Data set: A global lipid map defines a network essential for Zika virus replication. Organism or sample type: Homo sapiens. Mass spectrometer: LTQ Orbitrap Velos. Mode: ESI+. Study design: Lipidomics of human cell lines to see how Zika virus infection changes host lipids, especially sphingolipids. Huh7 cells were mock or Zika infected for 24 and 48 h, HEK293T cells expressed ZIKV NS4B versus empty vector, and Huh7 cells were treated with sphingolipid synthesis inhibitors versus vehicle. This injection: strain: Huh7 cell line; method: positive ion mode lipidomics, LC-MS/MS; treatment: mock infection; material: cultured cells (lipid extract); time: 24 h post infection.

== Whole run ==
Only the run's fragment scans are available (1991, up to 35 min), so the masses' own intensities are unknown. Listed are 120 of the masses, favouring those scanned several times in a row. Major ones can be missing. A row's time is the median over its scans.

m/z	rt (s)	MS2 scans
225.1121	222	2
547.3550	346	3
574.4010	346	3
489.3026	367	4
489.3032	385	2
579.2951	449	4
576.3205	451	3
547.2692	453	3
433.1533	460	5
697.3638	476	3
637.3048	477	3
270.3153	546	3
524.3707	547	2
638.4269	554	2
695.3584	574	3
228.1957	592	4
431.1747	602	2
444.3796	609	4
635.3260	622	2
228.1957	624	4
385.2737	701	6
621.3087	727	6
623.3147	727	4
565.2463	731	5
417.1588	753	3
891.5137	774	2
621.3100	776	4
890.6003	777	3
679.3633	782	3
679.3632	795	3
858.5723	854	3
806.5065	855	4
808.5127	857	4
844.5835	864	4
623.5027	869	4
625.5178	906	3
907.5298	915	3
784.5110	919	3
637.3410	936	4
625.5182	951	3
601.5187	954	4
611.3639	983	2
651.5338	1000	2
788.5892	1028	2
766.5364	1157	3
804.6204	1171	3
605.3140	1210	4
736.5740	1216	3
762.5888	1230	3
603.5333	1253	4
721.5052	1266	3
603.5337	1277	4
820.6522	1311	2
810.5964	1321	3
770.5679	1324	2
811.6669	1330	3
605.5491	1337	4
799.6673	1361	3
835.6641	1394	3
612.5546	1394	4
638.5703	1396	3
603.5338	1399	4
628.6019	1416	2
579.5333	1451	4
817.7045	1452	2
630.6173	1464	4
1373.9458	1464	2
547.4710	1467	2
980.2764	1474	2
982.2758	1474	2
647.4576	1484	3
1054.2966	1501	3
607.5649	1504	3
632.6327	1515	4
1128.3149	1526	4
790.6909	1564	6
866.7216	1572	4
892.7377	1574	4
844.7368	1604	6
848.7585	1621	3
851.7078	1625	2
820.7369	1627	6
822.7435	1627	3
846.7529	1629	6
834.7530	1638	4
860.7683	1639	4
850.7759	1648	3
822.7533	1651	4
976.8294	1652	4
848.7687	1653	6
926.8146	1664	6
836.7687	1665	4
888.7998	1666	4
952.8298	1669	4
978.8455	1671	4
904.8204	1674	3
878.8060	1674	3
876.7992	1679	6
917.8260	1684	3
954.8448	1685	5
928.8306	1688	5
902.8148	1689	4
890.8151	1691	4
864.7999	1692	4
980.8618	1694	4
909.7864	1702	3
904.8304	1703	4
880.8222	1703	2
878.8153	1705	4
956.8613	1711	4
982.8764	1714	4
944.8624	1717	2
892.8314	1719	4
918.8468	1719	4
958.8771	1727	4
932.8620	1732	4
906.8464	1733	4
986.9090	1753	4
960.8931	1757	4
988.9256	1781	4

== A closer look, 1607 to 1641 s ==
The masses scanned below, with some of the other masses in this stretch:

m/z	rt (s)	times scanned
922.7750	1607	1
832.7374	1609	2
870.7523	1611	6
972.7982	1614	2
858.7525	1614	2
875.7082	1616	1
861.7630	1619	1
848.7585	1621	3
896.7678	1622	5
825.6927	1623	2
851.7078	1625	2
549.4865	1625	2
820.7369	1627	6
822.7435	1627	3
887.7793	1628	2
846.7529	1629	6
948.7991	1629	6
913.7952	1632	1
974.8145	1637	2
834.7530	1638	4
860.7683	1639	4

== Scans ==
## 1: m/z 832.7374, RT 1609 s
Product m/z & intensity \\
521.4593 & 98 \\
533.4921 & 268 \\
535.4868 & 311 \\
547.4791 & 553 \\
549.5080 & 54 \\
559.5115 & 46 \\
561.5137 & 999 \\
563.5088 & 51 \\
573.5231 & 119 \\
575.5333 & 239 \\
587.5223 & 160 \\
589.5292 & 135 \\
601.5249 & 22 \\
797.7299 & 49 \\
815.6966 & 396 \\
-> Composition C52H98NO6+; not identified further.

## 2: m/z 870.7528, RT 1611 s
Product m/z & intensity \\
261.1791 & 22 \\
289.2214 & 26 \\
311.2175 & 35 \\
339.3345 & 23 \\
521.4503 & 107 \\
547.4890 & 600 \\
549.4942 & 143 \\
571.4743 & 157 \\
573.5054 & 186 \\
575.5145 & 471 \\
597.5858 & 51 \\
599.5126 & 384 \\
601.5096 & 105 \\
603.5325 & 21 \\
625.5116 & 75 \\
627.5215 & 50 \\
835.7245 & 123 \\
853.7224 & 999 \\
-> Composition C55H100NO6+; not identified further.

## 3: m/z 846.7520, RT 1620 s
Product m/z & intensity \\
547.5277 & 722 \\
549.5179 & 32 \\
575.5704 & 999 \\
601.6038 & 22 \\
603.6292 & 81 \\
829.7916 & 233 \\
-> Tentative composition C53H100NO6+. This scan alone may not settle the call. Some main peaks are unassigned, so the spectrum may be mixed.

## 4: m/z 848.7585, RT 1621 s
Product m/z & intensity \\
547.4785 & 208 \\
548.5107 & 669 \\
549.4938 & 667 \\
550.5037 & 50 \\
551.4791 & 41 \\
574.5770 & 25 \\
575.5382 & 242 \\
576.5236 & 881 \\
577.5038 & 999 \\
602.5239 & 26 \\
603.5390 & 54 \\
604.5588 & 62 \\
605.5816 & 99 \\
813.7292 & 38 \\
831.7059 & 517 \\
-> Tentative composition C53H100NO6+. The selected precursor is its M+2 isotope peak.

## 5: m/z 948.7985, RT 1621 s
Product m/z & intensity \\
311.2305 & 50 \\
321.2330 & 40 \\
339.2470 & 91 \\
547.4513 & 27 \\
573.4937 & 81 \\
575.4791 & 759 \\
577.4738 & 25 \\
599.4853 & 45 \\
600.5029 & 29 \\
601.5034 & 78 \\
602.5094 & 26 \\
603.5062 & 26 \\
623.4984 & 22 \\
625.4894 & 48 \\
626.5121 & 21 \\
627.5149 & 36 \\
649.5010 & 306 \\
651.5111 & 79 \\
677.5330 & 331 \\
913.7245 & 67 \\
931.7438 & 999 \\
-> Tentative composition C61H106NO6+.

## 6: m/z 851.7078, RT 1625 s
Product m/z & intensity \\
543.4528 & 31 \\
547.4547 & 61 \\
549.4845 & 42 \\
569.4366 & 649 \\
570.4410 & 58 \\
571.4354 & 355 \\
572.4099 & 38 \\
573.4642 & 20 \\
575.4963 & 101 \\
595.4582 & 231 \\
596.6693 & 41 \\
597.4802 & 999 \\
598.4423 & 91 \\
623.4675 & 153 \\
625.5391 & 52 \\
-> Composition C53H96NaO6+; not identified further. This scan alone may not settle the call.

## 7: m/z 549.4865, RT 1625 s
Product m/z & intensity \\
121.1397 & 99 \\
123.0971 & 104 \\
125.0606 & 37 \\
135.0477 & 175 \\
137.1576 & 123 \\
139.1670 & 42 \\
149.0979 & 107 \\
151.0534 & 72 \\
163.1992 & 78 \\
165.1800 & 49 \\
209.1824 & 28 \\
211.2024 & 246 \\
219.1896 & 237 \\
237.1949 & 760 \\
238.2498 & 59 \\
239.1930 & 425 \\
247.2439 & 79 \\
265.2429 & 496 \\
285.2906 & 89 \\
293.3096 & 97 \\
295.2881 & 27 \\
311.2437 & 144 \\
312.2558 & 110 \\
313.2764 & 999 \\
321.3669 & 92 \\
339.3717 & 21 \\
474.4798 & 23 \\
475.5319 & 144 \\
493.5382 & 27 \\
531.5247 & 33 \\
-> Composition C35H65O4+; not identified further. This scan alone may not settle the call.

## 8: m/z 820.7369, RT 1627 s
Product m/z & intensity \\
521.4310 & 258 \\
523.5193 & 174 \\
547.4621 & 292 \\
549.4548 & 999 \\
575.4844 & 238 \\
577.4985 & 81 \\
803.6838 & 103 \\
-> Tentative composition C51H98NO6+. This scan alone may not settle the call.

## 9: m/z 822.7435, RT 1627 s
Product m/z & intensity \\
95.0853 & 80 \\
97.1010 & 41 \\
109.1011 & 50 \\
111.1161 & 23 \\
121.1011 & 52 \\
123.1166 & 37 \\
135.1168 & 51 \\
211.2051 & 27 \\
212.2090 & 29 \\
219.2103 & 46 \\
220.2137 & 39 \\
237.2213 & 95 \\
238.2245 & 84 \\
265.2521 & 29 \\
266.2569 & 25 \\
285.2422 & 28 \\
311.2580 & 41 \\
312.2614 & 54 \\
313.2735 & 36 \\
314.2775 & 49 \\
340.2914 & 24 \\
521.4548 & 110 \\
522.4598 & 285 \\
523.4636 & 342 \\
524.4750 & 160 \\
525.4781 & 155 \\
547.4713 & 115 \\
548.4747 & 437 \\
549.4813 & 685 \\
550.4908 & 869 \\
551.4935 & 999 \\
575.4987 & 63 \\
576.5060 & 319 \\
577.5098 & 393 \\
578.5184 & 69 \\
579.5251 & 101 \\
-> Tentative composition C51H98NO6+. The selected precursor is its M+2 isotope peak.

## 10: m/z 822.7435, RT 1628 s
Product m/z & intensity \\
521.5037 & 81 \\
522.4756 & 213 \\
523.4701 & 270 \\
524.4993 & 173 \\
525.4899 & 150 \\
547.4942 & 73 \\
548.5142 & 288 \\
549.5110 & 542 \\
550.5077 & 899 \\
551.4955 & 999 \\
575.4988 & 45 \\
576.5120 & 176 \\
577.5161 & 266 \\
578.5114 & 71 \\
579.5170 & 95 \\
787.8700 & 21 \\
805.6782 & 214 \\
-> Tentative composition C51H98NO6+. The selected precursor is its M+2 isotope peak.

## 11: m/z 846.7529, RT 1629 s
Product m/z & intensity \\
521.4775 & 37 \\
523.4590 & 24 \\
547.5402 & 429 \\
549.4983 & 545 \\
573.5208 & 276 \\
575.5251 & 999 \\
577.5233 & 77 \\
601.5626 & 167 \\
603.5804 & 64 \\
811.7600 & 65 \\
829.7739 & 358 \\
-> Tentative composition C53H100NO6+.

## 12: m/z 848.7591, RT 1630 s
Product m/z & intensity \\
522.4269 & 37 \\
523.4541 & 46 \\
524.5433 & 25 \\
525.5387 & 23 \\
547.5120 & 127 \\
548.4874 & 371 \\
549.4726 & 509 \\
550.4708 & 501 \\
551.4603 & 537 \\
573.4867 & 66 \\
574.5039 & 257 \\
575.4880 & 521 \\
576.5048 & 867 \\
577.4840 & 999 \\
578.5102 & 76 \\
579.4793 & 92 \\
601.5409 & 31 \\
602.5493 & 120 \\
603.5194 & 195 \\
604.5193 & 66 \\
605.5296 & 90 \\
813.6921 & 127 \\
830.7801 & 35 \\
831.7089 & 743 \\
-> Tentative composition C53H100NO6+. The selected precursor is its M+2 isotope peak.

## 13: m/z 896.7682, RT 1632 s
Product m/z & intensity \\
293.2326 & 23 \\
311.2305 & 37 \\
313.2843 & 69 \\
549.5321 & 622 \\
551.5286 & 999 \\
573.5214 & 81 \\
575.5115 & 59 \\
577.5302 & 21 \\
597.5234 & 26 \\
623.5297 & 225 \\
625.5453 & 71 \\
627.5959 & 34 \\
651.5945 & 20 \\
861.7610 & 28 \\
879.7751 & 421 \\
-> Composition C57H102NO6+; not identified further. This scan alone may not settle the call.

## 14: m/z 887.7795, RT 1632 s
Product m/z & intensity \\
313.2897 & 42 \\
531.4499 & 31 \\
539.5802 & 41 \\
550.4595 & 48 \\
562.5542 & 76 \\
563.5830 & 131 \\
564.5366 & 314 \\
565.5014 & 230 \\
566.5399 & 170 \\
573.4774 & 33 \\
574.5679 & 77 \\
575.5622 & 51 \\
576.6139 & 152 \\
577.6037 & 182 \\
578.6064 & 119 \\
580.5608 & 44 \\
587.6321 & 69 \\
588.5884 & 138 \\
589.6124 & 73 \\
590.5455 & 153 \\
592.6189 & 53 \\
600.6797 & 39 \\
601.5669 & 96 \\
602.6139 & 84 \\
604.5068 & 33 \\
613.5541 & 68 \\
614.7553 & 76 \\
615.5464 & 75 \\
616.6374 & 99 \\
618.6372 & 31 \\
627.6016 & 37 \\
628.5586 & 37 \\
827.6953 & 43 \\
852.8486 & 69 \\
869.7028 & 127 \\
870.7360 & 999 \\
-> Tentative composition C55H103N2O6+. This ion alone may not settle the call.

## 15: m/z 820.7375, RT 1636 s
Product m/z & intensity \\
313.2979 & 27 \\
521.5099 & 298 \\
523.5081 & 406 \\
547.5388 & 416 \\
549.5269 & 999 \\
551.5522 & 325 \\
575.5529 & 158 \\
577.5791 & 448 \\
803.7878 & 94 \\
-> Tentative composition C51H98NO6+.

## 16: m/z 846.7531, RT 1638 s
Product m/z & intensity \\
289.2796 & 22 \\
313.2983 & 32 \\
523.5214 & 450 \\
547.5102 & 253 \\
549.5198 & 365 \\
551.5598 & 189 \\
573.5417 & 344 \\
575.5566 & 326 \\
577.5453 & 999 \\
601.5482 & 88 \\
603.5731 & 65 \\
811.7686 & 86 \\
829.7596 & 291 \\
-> Tentative composition C53H100NO6+.

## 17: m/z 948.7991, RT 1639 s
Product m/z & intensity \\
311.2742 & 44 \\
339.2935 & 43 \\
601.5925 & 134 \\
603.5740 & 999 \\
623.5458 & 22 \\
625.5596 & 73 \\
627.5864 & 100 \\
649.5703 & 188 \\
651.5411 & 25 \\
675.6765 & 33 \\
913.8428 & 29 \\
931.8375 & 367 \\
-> Tentative composition C61H106NO6+. Class: Glycerolipids.
Peaks:
- 627.5864 C46H75+
- 603.5740 C43H73N+•
- 601.5925 C41H77O2+
- 311.2742 C23H35+

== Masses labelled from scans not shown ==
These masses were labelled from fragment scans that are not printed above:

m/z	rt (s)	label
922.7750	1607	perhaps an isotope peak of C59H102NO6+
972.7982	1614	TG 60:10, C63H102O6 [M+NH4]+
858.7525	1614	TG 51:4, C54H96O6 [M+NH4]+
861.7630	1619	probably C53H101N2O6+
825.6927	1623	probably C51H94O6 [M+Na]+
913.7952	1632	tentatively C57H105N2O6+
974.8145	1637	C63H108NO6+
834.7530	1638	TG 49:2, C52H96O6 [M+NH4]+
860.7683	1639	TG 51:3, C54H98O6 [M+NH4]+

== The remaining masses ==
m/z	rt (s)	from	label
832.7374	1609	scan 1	probably C52H98NO6+
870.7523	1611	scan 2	probably C55H100NO6+
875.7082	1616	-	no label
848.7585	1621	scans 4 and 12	perhaps an isotope peak of C53H100NO6+
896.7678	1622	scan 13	probably C57H102NO6+
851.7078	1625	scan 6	probably C53H96NaO6+
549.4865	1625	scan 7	probably C35H65O4+
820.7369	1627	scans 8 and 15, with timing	probably [M+NH4]+ of the molecule that gives 825.6927 (C51H94O6)
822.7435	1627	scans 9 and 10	perhaps an isotope peak of C51H98NO6+
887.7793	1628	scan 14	tentatively C55H103N2O6+
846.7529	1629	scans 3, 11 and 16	tentatively C53H100NO6+ (the spectrum may be mixed)
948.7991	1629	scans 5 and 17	tentatively C61H106NO6+

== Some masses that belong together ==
- At 1623 s, 2 masses probably come from one molecule, C51H94O6: 825.6927 [M+Na]+ and 820.7369 [M+NH4]+.